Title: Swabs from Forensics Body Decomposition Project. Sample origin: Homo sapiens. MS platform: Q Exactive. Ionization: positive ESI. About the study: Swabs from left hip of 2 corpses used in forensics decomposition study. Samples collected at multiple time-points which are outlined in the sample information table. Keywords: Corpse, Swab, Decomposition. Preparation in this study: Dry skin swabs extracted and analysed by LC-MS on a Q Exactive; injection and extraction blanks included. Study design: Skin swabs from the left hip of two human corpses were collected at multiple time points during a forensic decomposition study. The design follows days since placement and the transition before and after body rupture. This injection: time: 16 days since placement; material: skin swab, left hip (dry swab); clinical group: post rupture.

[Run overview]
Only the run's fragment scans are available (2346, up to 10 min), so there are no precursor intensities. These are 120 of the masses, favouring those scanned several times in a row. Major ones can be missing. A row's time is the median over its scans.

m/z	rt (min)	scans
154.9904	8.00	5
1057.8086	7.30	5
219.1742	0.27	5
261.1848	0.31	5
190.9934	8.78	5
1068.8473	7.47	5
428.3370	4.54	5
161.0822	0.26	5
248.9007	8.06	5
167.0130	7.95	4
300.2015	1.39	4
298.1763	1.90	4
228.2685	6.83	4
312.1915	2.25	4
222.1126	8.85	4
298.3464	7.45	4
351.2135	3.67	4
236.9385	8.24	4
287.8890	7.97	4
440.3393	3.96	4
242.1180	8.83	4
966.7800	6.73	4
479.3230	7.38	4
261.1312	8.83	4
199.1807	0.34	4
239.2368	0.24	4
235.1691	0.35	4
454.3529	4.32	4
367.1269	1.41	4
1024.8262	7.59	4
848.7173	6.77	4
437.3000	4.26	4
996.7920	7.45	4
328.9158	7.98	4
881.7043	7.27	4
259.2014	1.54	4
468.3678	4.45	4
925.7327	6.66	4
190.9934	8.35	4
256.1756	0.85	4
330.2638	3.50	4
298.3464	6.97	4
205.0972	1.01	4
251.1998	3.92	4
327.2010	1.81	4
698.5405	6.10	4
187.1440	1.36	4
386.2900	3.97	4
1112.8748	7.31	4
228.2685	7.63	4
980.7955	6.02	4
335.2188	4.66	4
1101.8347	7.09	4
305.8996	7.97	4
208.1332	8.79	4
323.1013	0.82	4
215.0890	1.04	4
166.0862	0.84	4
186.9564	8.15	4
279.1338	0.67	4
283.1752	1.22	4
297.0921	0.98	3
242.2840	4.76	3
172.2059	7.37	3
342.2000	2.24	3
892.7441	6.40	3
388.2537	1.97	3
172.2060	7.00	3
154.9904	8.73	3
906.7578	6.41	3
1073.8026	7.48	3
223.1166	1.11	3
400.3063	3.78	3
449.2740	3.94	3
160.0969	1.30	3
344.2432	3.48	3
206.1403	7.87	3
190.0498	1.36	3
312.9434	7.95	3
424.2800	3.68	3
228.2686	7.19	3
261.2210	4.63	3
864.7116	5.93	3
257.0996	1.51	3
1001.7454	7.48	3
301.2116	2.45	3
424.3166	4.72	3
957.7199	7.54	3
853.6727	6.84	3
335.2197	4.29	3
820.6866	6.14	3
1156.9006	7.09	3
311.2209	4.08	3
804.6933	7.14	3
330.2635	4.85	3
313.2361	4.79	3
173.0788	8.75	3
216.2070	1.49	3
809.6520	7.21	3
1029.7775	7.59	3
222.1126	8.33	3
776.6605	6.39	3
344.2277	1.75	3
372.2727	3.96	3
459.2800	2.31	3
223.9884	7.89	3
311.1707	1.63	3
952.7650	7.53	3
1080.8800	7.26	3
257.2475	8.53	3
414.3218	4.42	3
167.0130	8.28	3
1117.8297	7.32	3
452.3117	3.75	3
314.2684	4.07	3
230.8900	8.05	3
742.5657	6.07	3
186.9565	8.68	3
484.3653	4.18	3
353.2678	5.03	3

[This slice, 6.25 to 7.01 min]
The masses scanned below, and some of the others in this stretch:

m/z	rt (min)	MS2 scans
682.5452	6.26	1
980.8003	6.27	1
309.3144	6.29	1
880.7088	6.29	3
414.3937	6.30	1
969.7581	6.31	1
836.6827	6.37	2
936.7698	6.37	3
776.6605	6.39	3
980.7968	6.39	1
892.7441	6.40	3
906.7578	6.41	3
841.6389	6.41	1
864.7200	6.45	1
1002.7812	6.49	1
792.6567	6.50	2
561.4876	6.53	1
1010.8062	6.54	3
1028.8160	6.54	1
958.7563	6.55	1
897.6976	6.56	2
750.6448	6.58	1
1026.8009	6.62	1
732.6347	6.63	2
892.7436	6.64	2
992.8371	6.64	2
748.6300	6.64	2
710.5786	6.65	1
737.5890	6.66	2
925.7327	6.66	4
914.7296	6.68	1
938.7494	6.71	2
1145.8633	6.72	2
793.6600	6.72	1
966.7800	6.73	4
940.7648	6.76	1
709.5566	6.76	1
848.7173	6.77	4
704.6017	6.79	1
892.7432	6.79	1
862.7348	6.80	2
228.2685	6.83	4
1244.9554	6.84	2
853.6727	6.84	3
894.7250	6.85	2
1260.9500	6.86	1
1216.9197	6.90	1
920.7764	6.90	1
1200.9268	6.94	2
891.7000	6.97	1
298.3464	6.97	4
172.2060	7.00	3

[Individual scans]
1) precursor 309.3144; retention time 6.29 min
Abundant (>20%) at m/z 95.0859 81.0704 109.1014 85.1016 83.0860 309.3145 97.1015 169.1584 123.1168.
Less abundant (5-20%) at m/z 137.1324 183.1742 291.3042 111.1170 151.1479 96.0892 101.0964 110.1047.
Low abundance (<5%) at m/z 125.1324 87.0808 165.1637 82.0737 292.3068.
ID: Ion formula C21H41O+; adduct and structure open. Confidence 0.99.
Peaks: 81.0704 = C6H9+; 83.0860 = C6H11+; 85.1016 = C6H13+; 87.0808 = C5H11O+; 95.0859 = C7H11+; 97.1015 = C7H13+; 101.0964 = C6H13O+; 109.1014 = C8H13+; 111.1170 = C8H15+; 123.1168 = C9H15+; 125.1324 = C9H17+; 137.1324 = C10H17+; 151.1479 = C11H19+; 165.1637 = C12H21+; 169.1584 = C11H21O+; 183.1742 = C12H23O+; 291.3042 = C21H39+ (loss of H2O); 309.3145 = precursor

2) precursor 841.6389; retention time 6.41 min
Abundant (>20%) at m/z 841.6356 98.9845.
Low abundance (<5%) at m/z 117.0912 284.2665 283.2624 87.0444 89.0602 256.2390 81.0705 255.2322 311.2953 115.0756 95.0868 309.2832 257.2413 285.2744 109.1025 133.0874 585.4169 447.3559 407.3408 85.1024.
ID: Small ions: 89.0602 C4H9O2+, 87.0444 C4H7O2+.

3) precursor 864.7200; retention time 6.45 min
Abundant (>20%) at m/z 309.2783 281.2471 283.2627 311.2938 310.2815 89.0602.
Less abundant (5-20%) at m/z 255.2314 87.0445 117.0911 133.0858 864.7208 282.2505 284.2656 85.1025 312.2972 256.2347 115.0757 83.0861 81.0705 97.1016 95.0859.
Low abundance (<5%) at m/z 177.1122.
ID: Small ions: 115.0757 C6H11O2+, 97.1016 C7H13+, 95.0859 C7H11+, 89.0602 C4H9O2+, 87.0445 C4H7O2+, 83.0861 C6H11+, 81.0705 C6H9+. Possible markers: 89.0602 (polyethylene glycol unit).

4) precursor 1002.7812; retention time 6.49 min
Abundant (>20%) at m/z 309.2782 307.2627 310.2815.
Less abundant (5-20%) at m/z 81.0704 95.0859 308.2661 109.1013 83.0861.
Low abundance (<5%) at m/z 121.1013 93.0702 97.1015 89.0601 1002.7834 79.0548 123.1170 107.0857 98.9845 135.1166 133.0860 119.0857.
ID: Small ions: 109.1013 C8H13+, 95.0859 C7H11+, 83.0861 C6H11+, 81.0704 C6H9+.

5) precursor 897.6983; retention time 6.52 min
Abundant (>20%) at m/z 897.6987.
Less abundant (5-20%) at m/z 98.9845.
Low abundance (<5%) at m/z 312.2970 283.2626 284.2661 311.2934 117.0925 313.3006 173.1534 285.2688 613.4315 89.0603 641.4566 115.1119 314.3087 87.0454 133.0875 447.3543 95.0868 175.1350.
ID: Tentatively CCCCCCCCCCCCCCCCCC(=O)OCCOCCOCCOCCOCCOCCOCCOCCOC(=O)CCCCCCCCCCCCCCC or a related isomer (C50H98O11, [M+Na]+). Confidence 0.53.
Peaks: 115.1119 = C7H15O+; 173.1534 = C10H21O2+; 283.2626 = C18H35O2+; 311.2934 = C20H39O2+; 613.4315 = C32H62NaO9+; 897.6987 = precursor

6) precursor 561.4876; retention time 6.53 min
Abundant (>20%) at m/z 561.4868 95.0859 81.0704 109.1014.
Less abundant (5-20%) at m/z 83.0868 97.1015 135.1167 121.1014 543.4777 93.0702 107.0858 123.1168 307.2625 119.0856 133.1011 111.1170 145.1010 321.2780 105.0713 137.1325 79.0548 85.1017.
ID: Ion formula C36H65O4+; adduct and structure open. Confidence 1.00. Likely class: Fatty Acyls.
Peaks: 79.0548 = C6H7+; 81.0704 = C6H9+; 85.1017 = C6H13+; 93.0702 = C7H9+; 95.0859 = C7H11+; 97.1015 = C7H13+; 107.0858 = C8H11+; 109.1014 = C8H13+; 111.1170 = C8H15+; 119.0856 = C9H11+; 121.1014 = C9H13+; 123.1168 = C9H15+; 133.1011 = C10H13+; 135.1167 = C10H15+; 137.1325 = C10H17+; 145.1010 = C11H13+; 307.2625 = C20H35O2+; 321.2780 = C21H37O2+; 543.4777 = C36H63O3+ (loss of H2O); 561.4868 = precursor

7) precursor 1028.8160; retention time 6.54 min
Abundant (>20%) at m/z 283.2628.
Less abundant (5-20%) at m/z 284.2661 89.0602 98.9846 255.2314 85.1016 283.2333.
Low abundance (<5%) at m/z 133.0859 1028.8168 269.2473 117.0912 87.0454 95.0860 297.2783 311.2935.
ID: Small ions: 89.0602 C4H9O2+, 85.1016 C6H13+.

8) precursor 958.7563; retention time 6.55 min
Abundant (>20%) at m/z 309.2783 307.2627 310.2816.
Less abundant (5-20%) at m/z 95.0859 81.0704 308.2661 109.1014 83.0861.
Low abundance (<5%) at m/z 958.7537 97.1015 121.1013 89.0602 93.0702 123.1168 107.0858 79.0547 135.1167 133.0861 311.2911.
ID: Small ions: 109.1014 C8H13+, 95.0859 C7H11+, 83.0861 C6H11+, 81.0704 C6H9+.

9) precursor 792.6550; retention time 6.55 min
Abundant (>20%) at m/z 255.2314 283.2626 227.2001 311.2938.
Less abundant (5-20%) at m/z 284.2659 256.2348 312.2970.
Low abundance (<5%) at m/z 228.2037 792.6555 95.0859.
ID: Tentatively CCCCCCCCCCCCCCCCCC(=O)OCCOCCOCCOCCOCCOCCOCCOC(=O)CCCCCCCCCCC or a related isomer (C44H86O10, [M+NH4]+). Confidence 0.57. Likely class: Glycerolipids.
Peaks: 227.2001 = C14H27O2+; 255.2314 = C16H31O2+; 283.2626 = C18H35O2+; 311.2938 = C20H39O2+; 792.6555 = precursor

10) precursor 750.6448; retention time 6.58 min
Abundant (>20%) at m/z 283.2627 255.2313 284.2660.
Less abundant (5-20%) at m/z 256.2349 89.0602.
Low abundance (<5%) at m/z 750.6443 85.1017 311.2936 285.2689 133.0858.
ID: Candidate ion formulas, none certain: C42H88NO9+ 0.49. Small ions: 89.0602 C4H9O2+.

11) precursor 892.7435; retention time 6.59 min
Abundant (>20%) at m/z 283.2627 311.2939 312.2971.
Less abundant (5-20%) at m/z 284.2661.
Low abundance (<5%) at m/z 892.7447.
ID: Elutes with scan 5, and the two masses fit one molecule, C50H98O11, as [M+Na]+ there and [M+NH4]+ here. [M+NH4]+ of C50H98O11; probably CCCCCCCCCCCCCCCCCC(=O)OCCOCCOCCOCCOCCOCCOCCOCCOC(=O)CCCCCCCCCCCCCCC or a near isomer. Confidence 0.75. Likely class: Glycerolipids.
Peaks: 283.2627 = C18H35O2+; 311.2939 = C20H39O2+; 892.7447 = precursor

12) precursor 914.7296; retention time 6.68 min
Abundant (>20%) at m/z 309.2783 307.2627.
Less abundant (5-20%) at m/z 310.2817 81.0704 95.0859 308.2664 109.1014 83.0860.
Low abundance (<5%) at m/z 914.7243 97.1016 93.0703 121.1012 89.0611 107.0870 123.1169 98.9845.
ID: Ion formula probably C50H101NNaO11+. This ion alone may not settle the call. Confidence 0.90.
Peaks: 81.0704 = C6H9+; 83.0860 = C6H11+; 95.0859 = C7H11+; 97.1016 = C7H13+; 109.1014 = C8H13+; 914.7243 = precursor

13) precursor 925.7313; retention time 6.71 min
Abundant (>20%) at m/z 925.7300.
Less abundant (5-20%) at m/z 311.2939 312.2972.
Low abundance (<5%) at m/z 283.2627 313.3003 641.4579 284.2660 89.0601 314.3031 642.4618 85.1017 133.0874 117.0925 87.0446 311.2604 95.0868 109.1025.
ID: Small ions: 89.0601 C4H9O2+, 87.0446 C4H7O2+, 85.1017 C6H13+. Possible markers: 89.0601 (polyethylene glycol unit).

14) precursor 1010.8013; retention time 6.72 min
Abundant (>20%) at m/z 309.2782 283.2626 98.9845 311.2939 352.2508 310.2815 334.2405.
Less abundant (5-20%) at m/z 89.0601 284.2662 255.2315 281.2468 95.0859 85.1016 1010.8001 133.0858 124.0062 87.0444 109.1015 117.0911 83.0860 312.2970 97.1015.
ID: Small ions: 109.1015 C8H13+, 97.1015 C7H13+, 95.0859 C7H11+, 89.0601 C4H9O2+, 87.0444 C4H7O2+, 85.1016 C6H13+, 83.0860 C6H11+. Possible markers: 89.0601 (polyethylene glycol unit).

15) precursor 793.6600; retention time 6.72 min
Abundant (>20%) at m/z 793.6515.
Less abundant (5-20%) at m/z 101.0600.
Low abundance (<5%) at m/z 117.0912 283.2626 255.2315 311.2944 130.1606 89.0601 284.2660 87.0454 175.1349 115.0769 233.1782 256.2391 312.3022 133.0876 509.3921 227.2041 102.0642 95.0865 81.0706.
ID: Ion formula probably C44H90NO10+. The selected precursor is its M+1 isotope peak. Confidence 0.62.

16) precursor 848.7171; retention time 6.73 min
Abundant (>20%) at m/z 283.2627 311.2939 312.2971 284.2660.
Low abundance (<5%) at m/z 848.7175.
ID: [M+NH4]+ of C48H94O10; probably CCCCCCCCCCCCCCCCCC(=O)OCCOCCOCCOCCOCCOCCOCCOC(=O)CCCCCCCCCCCCCCC or a near isomer. Confidence 0.75. Likely class: Glycerolipids.
Peaks: 283.2627 = C18H35O2+; 311.2939 = C20H39O2+; 848.7175 = precursor

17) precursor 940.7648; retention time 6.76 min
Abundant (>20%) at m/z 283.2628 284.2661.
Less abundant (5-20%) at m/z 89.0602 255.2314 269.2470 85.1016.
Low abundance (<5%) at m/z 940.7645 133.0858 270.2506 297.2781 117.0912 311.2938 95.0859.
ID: Small ions: 89.0602 C4H9O2+, 85.1016 C6H13+.

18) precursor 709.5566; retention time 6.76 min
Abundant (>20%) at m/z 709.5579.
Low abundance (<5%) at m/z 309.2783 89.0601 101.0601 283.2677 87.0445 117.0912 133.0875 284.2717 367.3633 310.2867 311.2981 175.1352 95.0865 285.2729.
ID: Small ions: 101.0601 C5H9O2+, 95.0865 C7H11+, 89.0601 C4H9O2+, 87.0445 C4H7O2+. Possible markers: 89.0601 (polyethylene glycol unit).

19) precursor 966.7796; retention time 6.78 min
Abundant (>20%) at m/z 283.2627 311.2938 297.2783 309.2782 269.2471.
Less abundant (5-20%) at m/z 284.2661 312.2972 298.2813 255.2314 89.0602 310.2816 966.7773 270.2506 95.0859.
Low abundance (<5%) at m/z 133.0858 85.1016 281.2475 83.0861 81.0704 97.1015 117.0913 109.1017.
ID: Small ions: 95.0859 C7H11+, 89.0602 C4H9O2+.

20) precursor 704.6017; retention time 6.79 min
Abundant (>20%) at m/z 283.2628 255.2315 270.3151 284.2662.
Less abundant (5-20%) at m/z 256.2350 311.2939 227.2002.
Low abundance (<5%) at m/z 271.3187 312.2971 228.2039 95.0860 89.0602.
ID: Candidate ion formulas, none certain: C40H82NO8+ 0.87. Under C40H82NO8+: assigned ions: 311.2939 C20H39O2+, 283.2628 C18H35O2+, 270.3151 C18H40N+, 255.2315 C16H31O2+, 227.2002 C14H27O2+.

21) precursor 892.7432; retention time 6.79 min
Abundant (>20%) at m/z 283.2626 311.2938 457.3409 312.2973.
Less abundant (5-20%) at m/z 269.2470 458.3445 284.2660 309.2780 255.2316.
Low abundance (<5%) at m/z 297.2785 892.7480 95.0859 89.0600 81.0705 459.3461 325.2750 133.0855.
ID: Ion formula C50H102NO11+; adduct and structure open. Confidence 0.97. Likely class: Glycerolipids.
Peaks: 255.2316 = C16H31O2+; 269.2470 = C17H33O2+; 283.2626 = C18H35O2+; 297.2785 = C19H37O2+; 309.2780 = C20H37O2+; 311.2938 = C20H39O2+; 458.3445 = C32H44NO+; 892.7480 = precursor

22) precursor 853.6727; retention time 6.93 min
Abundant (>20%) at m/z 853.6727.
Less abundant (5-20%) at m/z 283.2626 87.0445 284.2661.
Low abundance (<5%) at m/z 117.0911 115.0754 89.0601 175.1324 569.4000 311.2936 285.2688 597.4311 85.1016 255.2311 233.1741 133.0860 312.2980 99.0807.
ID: This mass peaks at the same time as that of scan 16, and together they fit one molecule, C48H94O10, as [M+NH4]+ there and [M+Na]+ here. Tentatively CCCCCCCCCCCCCCCCCC(=O)OCCOCCOCCOCCOCCOCCOCCOC(=O)CCCCCCCCCCCCCCC or a related isomer (C48H94O10, [M+Na]+). Confidence 0.64.
Peaks: 85.1016 = C6H13+; 87.0445 = C4H7O2+; 115.0754 = C6H11O2+; 117.0911 = C6H13O2+; 175.1324 = C9H19O3+; 233.1741 = C12H25O4+; 255.2311 = C16H31O2+; 283.2626 = C18H35O2+; 311.2936 = C20H39O2+; 569.4000 = C30H58NaO8+; 597.4311 = C32H62NaO8+; 853.6727 = precursor

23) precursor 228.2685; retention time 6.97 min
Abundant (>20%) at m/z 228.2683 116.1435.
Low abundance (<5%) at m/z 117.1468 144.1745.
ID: Ion formula C15H34N+; adduct and structure open. Confidence 1.00. Likely class: Organonitrogen compounds.
Peaks: 116.1435 = C7H18N+; 228.2683 = precursor

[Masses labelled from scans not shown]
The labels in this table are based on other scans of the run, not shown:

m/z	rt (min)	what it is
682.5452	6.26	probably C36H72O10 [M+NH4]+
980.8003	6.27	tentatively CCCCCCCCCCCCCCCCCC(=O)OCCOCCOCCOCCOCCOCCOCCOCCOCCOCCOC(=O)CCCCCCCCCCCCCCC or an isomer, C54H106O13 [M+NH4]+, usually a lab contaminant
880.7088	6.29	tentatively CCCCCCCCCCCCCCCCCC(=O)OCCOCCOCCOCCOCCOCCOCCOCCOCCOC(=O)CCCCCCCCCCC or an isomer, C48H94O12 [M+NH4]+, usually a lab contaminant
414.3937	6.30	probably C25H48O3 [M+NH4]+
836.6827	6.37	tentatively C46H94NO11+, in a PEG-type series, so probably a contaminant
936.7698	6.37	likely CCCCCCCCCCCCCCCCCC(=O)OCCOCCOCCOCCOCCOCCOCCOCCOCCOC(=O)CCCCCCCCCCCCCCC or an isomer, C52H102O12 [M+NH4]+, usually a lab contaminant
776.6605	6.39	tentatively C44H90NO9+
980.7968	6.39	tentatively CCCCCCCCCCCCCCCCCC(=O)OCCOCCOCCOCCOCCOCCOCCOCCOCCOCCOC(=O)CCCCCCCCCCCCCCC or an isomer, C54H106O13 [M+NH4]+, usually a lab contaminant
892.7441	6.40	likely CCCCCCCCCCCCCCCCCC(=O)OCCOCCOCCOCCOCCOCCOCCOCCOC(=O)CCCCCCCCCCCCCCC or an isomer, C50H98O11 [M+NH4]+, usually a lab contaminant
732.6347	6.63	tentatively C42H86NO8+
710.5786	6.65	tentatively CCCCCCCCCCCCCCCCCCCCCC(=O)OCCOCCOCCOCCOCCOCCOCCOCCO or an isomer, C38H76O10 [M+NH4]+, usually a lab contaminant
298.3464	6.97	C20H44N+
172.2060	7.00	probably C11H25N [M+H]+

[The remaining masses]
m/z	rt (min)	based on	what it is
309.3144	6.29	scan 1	C21H41O+
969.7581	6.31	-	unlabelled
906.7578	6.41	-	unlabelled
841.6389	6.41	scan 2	unlabelled
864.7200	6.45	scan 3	unlabelled
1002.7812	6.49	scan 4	unlabelled
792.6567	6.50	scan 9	tentatively CCCCCCCCCCCCCCCCCC(=O)OCCOCCOCCOCCOCCOCCOCCOC(=O)CCCCCCCCCCC or an isomer, C44H86O10 [M+NH4]+, usually a lab contaminant
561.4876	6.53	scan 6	C36H65O4+
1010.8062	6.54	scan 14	unlabelled
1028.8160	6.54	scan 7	unlabelled
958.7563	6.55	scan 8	unlabelled
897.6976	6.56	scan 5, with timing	probably [M+Na]+ of the molecule that gives 892.7436 (C50H98O11), usually a lab contaminant
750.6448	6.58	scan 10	unlabelled
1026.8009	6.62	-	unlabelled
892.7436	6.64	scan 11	likely CCCCCCCCCCCCCCCCCC(=O)OCCOCCOCCOCCOCCOCCOCCOCCOC(=O)CCCCCCCCCCCCCCC or an isomer, C50H98O11 [M+NH4]+, usually a lab contaminant
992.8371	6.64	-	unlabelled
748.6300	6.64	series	likely a PEG-type polymer or detergent, one of a series 44.026 Da apart in neutral mass
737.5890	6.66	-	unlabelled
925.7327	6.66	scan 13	unlabelled
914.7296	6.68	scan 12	tentatively C50H101NNaO11+
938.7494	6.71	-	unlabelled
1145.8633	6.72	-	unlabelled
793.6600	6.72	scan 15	perhaps an isotope peak of C44H90NO10+
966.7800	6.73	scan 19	unlabelled
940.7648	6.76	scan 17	unlabelled
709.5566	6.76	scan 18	unlabelled
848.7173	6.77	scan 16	likely CCCCCCCCCCCCCCCCCC(=O)OCCOCCOCCOCCOCCOCCOCCOC(=O)CCCCCCCCCCCCCCC or an isomer, C48H94O10 [M+NH4]+, usually a lab contaminant
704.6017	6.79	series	likely a PEG-type polymer or detergent, one of a series 44.026 Da apart in neutral mass
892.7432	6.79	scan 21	C50H102NO11+
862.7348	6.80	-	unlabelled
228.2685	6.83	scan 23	C15H34N+
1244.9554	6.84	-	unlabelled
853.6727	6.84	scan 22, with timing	probably [M+Na]+ of the molecule that gives 848.7173 (C48H94O10), usually a lab contaminant
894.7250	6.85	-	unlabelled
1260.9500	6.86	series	likely a PEG-type polymer or detergent, one of a series 44.026 Da apart in neutral mass
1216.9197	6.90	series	likely a PEG-type polymer or detergent, one of a series 44.026 Da apart in neutral mass
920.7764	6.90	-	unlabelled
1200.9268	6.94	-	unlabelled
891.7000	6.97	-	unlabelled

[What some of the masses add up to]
- At 6.64 min, 2 masses probably come from one molecule, likely CCCCCCCCCCCCCCCCCC(=O)OCCOCCOCCOCCOCCOCCOCCOCCOC(=O)CCCCCCCCCCCCCCC or an isomer (C50H98O11), usually a lab contaminant: 892.7436 [M+NH4]+ and 897.6976 [M+Na]+.
- At 6.77 min, 2 masses probably come from one molecule, likely CCCCCCCCCCCCCCCCCC(=O)OCCOCCOCCOCCOCCOCCOCCOC(=O)CCCCCCCCCCCCCCC or an isomer (C48H94O10), usually a lab contaminant: 848.7173 [M+NH4]+ and 853.6727 [M+Na]+.